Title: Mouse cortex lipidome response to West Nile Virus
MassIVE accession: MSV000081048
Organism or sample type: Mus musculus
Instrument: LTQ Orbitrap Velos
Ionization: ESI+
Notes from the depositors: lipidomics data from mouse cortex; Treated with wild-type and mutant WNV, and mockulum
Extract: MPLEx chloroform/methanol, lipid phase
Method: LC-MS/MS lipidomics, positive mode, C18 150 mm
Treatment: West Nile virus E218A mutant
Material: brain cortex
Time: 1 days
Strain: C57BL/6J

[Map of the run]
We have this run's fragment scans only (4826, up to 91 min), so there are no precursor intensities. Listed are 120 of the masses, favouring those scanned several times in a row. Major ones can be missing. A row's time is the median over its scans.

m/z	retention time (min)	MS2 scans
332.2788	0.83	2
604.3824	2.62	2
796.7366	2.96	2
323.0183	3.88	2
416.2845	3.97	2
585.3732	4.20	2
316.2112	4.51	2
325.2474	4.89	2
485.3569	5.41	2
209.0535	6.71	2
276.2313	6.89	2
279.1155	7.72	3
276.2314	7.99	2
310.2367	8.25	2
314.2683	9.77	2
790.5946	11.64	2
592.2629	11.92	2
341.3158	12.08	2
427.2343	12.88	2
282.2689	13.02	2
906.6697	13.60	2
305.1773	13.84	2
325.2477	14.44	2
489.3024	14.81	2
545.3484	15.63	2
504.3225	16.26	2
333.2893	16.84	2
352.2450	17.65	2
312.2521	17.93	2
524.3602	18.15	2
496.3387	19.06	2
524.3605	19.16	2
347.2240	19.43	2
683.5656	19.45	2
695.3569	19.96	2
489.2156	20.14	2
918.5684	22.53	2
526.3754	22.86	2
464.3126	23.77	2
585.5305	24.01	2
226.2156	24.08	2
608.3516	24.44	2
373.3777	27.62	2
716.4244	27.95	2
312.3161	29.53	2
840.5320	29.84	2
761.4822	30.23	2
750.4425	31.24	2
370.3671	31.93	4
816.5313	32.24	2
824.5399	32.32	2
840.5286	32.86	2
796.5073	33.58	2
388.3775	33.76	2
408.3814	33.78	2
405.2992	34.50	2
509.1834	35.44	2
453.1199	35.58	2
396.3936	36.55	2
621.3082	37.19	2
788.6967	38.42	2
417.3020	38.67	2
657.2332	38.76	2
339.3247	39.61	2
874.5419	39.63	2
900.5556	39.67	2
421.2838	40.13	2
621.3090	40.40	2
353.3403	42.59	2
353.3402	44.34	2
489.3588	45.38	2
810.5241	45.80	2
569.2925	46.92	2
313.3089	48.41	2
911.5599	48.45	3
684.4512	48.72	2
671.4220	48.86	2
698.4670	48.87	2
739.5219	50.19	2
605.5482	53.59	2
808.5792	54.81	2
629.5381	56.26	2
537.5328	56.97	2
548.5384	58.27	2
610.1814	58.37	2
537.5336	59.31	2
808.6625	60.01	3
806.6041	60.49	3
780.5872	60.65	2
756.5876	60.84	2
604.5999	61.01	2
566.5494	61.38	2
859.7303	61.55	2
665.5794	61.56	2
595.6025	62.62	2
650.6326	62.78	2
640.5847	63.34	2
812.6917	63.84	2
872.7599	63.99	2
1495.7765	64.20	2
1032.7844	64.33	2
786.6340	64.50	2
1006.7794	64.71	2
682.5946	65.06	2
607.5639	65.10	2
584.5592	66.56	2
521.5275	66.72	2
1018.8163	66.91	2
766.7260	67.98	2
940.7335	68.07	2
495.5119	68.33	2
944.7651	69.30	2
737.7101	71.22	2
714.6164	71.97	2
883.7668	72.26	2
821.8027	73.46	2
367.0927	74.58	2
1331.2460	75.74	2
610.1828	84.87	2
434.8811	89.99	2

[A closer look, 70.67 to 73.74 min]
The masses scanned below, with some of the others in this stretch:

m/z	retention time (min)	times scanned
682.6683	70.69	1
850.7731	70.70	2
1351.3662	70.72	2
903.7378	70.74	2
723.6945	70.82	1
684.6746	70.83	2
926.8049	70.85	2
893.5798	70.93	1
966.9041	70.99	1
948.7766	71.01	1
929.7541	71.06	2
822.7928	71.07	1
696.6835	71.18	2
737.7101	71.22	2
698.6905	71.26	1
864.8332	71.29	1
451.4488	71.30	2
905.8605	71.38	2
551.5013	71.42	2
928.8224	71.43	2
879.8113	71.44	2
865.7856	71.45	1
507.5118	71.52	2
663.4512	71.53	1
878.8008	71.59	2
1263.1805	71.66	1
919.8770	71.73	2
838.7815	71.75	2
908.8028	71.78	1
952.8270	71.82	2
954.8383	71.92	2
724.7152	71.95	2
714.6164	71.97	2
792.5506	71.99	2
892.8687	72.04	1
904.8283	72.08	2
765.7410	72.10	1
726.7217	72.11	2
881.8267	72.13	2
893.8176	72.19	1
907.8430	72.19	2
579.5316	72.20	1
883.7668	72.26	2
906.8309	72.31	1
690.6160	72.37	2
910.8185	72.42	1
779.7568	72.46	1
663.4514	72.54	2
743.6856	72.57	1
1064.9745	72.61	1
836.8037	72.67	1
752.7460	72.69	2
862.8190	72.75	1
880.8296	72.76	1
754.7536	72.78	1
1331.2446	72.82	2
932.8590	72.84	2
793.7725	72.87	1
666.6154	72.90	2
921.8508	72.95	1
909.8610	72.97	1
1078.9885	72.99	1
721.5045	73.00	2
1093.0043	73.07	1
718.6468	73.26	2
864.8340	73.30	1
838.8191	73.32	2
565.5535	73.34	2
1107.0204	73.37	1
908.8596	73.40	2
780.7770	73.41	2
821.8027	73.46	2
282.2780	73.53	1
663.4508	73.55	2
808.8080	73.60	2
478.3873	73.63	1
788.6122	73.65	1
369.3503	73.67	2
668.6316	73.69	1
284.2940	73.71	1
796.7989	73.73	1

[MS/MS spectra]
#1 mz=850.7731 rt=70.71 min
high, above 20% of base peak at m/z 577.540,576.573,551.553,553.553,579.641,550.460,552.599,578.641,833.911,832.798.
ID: Ion formula probably C53H102NO6+. What was isolated is the M+2 isotope of that ion. Estimated probability 0.70.

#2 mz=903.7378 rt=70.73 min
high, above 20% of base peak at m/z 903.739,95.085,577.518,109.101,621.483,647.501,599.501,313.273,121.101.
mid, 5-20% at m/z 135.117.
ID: C57H100NaO6+; most likely C57H100O6 as [M+Na]+. No structure assigned. Estimated probability 0.93. Class: Glycerolipids.
Assigned peaks:
- 95.085 C7H11+
- 109.101 C8H13+
- 121.101 C9H13+
- 135.117 C10H15+
- 313.273 C19H37O3+
- 621.483 C39H66NaO4+
- 647.501 C41H68NaO4+
- 903.739 C57H100NaO6+ (precursor)

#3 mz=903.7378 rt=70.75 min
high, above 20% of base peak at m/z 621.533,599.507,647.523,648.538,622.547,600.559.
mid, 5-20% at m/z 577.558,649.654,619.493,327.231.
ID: Composition C57H100NaO6+; not identified further. A better scan would help confirm this.

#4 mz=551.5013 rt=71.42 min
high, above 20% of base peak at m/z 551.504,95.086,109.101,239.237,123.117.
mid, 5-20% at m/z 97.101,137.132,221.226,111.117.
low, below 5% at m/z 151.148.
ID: Composition C35H67O4+; not identified further. Estimated probability 1.00. Class: Glycerolipids.
Assigned peaks:
- 95.086 C7H11+
- 97.101 C7H13+
- 109.101 C8H13+
- 111.117 C8H15+
- 123.117 C9H15+
- 137.132 C10H17+
- 151.148 C11H19+
- 221.226 C16H29+
- 239.237 C16H31O+
- 551.504 C35H67O4+ (precursor)

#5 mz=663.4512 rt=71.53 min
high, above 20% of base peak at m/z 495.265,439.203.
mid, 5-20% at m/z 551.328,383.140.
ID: Tris(2,4-di-tert-butylphenyl)phosphate, C42H63O4P, [M+H]+, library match (level 2). SMILES CC(C)(C)c1ccc(OP(=O)(Oc2ccc(C(C)(C)C)cc2C(C)(C)C)Oc2ccc(C(C)(C)C)cc2C(C)(C)C)c(C(C)(C)C)c1. Belongs to Organic phosphoric acids and derivatives.
Assigned peaks:
- 383.140 C22H24O4P+
- 439.203 C26H32O4P+
- 495.265 C30H40O4P+
- 551.328 C34H48O4P+

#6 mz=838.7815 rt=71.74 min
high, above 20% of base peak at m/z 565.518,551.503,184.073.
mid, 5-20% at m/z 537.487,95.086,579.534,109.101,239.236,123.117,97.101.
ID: Level 3: TG 49:0 | C52H100O6 | [M+NH4]+.
Assigned peaks:
- 95.086 C7H11+
- 97.101 C7H13+
- 109.101 C8H13+
- 123.117 C9H15+
- 239.236 C16H31O+
- 537.487 C34H65O4+
- 551.503 C35H67O4+
- 565.518 C36H69O4+
- 579.534 C37H71O4+

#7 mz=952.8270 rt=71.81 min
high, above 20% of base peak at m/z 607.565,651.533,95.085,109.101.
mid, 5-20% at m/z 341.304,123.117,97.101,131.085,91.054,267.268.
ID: Lipid: TG 58:6 (C61H106O6, [M+NH4]+).
Assigned peaks:
- 91.054 C7H7+
- 95.085 C7H11+
- 97.101 C7H13+
- 109.101 C8H13+
- 123.117 C9H15+
- 131.085 C10H11+
- 267.268 C18H35O+
- 341.304 C21H41O3+
- 607.565 C39H75O4+
- 651.533 C43H71O4+

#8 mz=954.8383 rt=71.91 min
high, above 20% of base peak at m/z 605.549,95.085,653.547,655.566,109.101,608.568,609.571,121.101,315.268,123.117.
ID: Composition C61H112NO6+; not identified further. Estimated probability 1.00. Class: Glycerolipids.
Assigned peaks:
- 95.085 C7H11+
- 109.101 C8H13+
- 121.101 C9H13+
- 123.117 C9H15+
- 315.268 C22H35O+
- 605.549 C39H73O4+
- 653.547 C43H73O4+
- 655.566 C43H75O4+

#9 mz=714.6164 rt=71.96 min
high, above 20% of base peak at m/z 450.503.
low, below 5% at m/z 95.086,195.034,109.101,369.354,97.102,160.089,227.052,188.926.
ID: Ion formula probably C49H80NO2+. Estimated probability 0.60.
Assigned peaks:
- 95.086 C7H11+
- 450.503 C31H64N+

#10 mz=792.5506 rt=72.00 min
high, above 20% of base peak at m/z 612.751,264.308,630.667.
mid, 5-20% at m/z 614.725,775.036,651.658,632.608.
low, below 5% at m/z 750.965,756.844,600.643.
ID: Ion formula probably C45H79NO8P+.

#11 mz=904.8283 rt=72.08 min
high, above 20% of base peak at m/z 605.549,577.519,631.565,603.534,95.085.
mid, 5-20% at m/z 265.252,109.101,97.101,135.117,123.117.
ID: Level 3: TG 54:2 | C57H106O6 | [M+NH4]+.
Assigned peaks:
- 95.085 C7H11+
- 97.101 C7H13+
- 109.101 C8H13+
- 123.117 C9H15+
- 135.117 C10H15+
- 265.252 C18H33O+
- 577.519 C37H69O4+
- 603.534 C39H71O4+
- 605.549 C39H73O4+
- 631.565 C41H75O4+

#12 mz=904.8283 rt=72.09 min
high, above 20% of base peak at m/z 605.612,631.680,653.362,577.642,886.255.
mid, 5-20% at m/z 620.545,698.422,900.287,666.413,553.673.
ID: Ion formula probably C57H110NO6+.

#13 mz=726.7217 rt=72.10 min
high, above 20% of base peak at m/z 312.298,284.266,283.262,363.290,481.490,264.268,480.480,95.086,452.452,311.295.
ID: Ion formula probably C46H94NO4+. What was isolated is the M+2 isotope of that ion.

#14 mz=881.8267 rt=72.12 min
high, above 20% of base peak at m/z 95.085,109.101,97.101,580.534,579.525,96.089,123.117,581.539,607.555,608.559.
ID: Small ions: 123.117 C9H15+, 109.101 C8H13+, 97.101 C7H13+, 95.085 C7H11+. No confident formula. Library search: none.

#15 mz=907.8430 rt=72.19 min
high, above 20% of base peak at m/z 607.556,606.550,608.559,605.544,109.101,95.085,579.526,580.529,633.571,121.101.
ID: Ion formula probably C56H111N2O6+. Another ion of the same compound would help confirm this. Estimated probability 0.69.
Assigned peaks:
- 95.085 C7H11+
- 109.101 C8H13+
- 121.101 C9H13+
- 580.529 C36H70NO4+
- 605.544 C34H73N2O6+
- 608.559 C38H74NO4+
- 633.571 C40H75NO4+•

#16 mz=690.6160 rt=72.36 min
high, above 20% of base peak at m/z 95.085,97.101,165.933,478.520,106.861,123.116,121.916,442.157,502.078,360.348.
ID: Ion formula probably C47H80NO2+.

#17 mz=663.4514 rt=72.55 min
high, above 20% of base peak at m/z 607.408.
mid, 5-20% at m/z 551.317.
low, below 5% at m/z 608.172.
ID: Composition C42H64O4P+; not identified further. A better scan would help confirm this.

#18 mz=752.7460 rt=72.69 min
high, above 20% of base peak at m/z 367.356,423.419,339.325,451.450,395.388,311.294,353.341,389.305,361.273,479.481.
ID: C48H98NO4+; most likely C48H94O4 as [M+NH4]+. No structure assigned. Estimated probability 0.70.
Assigned peaks:
- 311.294 C20H39O2+
- 339.325 C22H43O2+
- 353.341 C23H45O2+
- 367.356 C24H47O2+
- 395.388 C26H51O2+
- 423.419 C28H55O2+
- 451.450 C30H59O2+
- 479.481 C32H63O2+

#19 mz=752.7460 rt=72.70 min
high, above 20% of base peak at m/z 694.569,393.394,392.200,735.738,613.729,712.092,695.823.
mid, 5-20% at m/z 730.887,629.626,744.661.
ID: Ion formula probably C48H98NO4+. A better scan would help confirm this.

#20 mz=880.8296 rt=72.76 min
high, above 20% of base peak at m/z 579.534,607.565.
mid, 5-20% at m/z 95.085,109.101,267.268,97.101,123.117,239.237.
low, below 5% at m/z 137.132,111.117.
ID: triacylglycerol; TG 52:0; C55H106O6; [M+NH4]+.
Assigned peaks:
- 95.085 C7H11+
- 97.101 C7H13+
- 109.101 C8H13+
- 123.117 C9H15+
- 137.132 C10H17+
- 239.237 C16H31O+
- 267.268 C18H35O+
- 579.534 C37H71O4+
- 607.565 C39H75O4+

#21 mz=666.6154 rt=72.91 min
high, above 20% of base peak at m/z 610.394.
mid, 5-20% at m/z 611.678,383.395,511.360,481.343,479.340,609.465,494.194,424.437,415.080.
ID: Ion formula probably C45H80NO2+. A better scan would help confirm this.

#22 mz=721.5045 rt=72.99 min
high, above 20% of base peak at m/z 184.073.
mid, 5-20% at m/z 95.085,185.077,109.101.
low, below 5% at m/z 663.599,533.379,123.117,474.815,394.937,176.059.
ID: Small ions: 109.101 C8H13+, 95.085 C7H11+. No confident formula. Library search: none.

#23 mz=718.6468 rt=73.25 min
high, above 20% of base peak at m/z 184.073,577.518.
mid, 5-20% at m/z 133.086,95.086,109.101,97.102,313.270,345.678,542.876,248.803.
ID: Small ions: 109.101 C8H13+, 97.102 C7H13+. No confident formula. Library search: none.

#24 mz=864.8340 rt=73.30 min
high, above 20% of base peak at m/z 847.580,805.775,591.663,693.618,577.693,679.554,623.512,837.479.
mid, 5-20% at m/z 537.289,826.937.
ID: Ion formula probably C55H110NO5+. A better scan would help confirm this.

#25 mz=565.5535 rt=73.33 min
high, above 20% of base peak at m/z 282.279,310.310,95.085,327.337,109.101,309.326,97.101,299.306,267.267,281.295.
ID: Ion formula probably C37H73O3+. A better scan would help confirm this.

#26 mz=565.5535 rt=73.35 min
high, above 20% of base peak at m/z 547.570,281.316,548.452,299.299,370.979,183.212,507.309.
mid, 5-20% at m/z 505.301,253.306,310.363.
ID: Ion formula probably C37H73O3+. A better scan would help confirm this.

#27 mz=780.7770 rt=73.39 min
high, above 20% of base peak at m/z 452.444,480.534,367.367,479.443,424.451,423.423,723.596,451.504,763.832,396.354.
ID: Ion formula probably C50H102NO4+. A better scan would help confirm this.

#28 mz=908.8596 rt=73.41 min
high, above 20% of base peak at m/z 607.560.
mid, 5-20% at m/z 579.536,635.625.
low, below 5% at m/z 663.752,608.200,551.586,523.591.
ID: Composition C57H114NO6+; not identified further. A better scan would help confirm this. Some main peaks are unassigned, so the spectrum may be mixed.

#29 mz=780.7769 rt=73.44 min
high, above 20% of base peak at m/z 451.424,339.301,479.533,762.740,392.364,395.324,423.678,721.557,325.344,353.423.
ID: Ion formula probably C50H102NO4+. A better scan would help confirm this. Some main peaks are unassigned, so the spectrum may be mixed.

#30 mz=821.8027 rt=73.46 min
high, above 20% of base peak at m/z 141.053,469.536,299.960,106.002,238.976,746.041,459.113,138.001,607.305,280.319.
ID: Ion formula probably C52H105N2O4+. Another ion of the same compound would help confirm this. Some main peaks are unassigned, so the spectrum may be mixed.

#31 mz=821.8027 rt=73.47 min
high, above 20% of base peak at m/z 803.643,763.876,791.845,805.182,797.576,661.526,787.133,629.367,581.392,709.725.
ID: Ion formula probably C52H105N2O4+. Another ion of the same compound would help confirm this.

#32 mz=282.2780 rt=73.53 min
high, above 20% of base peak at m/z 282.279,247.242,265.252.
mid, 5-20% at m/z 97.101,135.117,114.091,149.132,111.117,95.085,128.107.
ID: Tentatively the lipid FA 18:1 amide (C18H35NO, [M+H]+). Estimated probability 0.53.
Assigned peaks:
- 95.085 C7H11+
- 97.101 C7H13+
- 111.117 C8H15+
- 114.091 C6H12NO+
- 128.107 C7H14NO+
- 135.117 C10H15+
- 149.132 C11H17+
- 247.242 C18H31+
- 265.252 C18H33O+
- 282.279 C18H36NO+ (precursor)

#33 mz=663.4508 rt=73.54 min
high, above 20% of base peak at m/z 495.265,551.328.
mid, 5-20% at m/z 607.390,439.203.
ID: Likely Tris(2,4-di-tert-butylphenyl)phosphate, CC(C)(C)c1ccc(OP(=O)(Oc2ccc(C(C)(C)C)cc2C(C)(C)C)Oc2ccc(C(C)(C)C)cc2C(C)(C)C)c(C(C)(C)C)c1 (C42H63O4P, [M+H]+). Estimated probability 0.80. Class: Organic phosphoric acids and derivatives.
Assigned peaks:
- 439.203 C26H32O4P+
- 495.265 C30H40O4P+
- 551.328 C34H48O4P+
- 607.390 C38H56O4P+
Chance of each structure for C42H63O4P [M+H]+:
- Tris(2,4-di-tert-butylphenyl)phosphate, CC(C)(C)c1ccc(OP(=O)(Oc2ccc(C(C)(C)C)cc2C(C)(C)C)Oc2ccc(C(C)(C)C)cc2C(C)(C)C)c(C(C)(C)C)c1 (80%)
- tris(3,5-ditert-butylphenyl) phosphate, CC(C)(C)c1cc(OP(=O)(Oc2cc(C(C)(C)C)cc(C(C)(C)C)c2)Oc2cc(C(C)(C)C)cc(C(C)(C)C)c2)cc(C(C)(C)C)c1 (4%)
- not listed (16%)

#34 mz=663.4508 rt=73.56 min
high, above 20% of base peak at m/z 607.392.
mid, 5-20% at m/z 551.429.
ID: Likely Tris(2,4-di-tert-butylphenyl)phosphate, CC(C)(C)c1ccc(OP(=O)(Oc2ccc(C(C)(C)C)cc2C(C)(C)C)Oc2ccc(C(C)(C)C)cc2C(C)(C)C)c(C(C)(C)C)c1 (C42H63O4P, [M+H]+). A better scan would help confirm this. Estimated probability 0.74.
Assigned peaks:
- 607.392 C38H56O4P+
Chance of each structure for C42H63O4P [M+H]+:
- Tris(2,4-di-tert-butylphenyl)phosphate, CC(C)(C)c1ccc(OP(=O)(Oc2ccc(C(C)(C)C)cc2C(C)(C)C)Oc2ccc(C(C)(C)C)cc2C(C)(C)C)c(C(C)(C)C)c1 (74%)
- tris(3,5-ditert-butylphenyl) phosphate, CC(C)(C)c1cc(OP(=O)(Oc2cc(C(C)(C)C)cc(C(C)(C)C)c2)Oc2cc(C(C)(C)C)cc(C(C)(C)C)c2)cc(C(C)(C)C)c1 (4%)
- not listed (22%)

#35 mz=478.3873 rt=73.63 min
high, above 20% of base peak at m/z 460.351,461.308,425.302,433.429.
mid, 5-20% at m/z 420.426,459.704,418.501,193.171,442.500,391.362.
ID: Ion formula probably C29H52NO4+. A better scan would help confirm this.

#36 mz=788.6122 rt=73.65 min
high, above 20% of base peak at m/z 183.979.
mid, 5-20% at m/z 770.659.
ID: C44H87NO8P+; most likely C44H86NO8P as [M+H]+. No structure assigned. A better scan would help confirm this. Estimated probability 0.89.

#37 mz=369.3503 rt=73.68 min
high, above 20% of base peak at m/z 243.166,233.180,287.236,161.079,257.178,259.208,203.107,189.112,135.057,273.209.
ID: Composition C27H45+; not identified further. A better scan would help confirm this. Some main peaks are unassigned, so the spectrum may be mixed.

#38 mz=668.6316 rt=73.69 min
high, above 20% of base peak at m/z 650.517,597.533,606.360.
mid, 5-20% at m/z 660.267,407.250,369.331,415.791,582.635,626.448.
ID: Ion formula probably C45H82NO2+. A better scan would help confirm this.

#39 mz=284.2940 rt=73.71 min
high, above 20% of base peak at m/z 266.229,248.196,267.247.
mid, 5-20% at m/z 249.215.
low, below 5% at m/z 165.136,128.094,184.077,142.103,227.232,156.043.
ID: Ion formula probably C18H38NO+.

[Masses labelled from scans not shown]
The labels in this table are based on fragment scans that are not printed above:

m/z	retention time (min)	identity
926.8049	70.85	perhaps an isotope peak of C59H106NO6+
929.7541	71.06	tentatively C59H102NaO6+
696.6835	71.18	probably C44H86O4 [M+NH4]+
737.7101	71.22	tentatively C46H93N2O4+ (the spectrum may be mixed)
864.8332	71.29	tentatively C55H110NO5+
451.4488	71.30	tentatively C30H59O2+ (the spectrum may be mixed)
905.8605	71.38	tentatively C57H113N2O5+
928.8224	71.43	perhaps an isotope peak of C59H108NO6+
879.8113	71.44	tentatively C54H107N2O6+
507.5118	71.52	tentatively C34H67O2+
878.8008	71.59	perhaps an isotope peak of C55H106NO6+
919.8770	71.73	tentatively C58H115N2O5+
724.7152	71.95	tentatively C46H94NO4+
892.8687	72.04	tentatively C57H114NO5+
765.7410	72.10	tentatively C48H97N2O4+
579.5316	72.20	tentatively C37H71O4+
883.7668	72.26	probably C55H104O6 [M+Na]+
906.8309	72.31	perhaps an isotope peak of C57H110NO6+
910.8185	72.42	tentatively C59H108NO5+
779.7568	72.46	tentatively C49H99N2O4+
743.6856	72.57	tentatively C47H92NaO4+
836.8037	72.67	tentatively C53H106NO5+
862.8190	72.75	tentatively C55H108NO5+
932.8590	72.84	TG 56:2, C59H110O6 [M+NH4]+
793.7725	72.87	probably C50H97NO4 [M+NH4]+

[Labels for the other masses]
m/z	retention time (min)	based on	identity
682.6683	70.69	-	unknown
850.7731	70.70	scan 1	perhaps an isotope peak of C53H102NO6+
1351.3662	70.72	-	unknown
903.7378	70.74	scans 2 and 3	probably C57H100O6 [M+Na]+
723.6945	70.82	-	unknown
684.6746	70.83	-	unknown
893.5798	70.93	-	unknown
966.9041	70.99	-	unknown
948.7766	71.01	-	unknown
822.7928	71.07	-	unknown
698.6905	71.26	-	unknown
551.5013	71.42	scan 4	C35H67O4+
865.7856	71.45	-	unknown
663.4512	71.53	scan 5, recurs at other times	putatively Tris(2,4-di-tert-butylphenyl)phosphate, C42H63O4P [M+H]+, usually a lab contaminant (perhaps background, or a peak's tail)
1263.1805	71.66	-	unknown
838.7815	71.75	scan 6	TG 49:0, C52H100O6 [M+NH4]+
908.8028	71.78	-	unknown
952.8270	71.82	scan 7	TG 58:6, C61H106O6 [M+NH4]+
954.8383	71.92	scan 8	C61H112NO6+
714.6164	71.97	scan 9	tentatively C49H80NO2+
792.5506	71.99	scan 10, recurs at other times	tentatively C45H79NO8P+ (perhaps background, or a peak's tail)
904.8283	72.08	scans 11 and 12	TG 54:2, C57H106O6 [M+NH4]+
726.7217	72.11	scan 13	perhaps an isotope peak of C46H94NO4+
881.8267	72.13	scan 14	unknown
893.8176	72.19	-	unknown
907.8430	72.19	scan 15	tentatively C56H111N2O6+
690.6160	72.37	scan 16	tentatively C47H80NO2+
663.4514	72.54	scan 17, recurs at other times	probably C42H64O4P+ (perhaps background, or a peak's tail)
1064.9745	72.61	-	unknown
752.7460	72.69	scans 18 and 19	probably C48H94O4 [M+NH4]+
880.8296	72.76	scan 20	TG 52:0, C55H106O6 [M+NH4]+
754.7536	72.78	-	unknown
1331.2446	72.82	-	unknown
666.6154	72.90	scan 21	tentatively C45H80NO2+
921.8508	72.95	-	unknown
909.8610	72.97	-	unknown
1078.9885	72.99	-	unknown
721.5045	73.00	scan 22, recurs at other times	unknown (perhaps background, or a peak's tail)
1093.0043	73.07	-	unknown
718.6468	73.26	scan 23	unknown
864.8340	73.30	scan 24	tentatively C55H110NO5+
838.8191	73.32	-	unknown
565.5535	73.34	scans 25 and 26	tentatively C37H73O3+
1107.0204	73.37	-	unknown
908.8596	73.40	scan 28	probably C57H114NO6+ (the spectrum may be mixed)
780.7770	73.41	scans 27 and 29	tentatively C50H102NO4+
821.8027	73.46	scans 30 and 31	tentatively C52H105N2O4+ (the spectrum may be mixed)
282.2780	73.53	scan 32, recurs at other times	tentatively FA 18:1 amide, C18H35NO [M+H]+, usually a lab contaminant (perhaps background, or a peak's tail)
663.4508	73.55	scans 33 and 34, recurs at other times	likely Tris(2,4-di-tert-butylphenyl)phosphate, C42H63O4P [M+H]+, usually a lab contaminant (perhaps background, or a peak's tail)
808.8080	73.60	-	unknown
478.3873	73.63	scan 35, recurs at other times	tentatively C29H52NO4+ (perhaps background, or a peak's tail)
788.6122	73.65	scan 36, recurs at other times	probably C44H86NO8P [M+H]+ (perhaps background, or a peak's tail)
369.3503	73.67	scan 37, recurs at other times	probably C27H45+ (the spectrum may be mixed) (perhaps background, or a peak's tail)
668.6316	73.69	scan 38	tentatively C45H82NO2+
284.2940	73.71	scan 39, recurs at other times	tentatively C18H38NO+ (perhaps background, or a peak's tail)
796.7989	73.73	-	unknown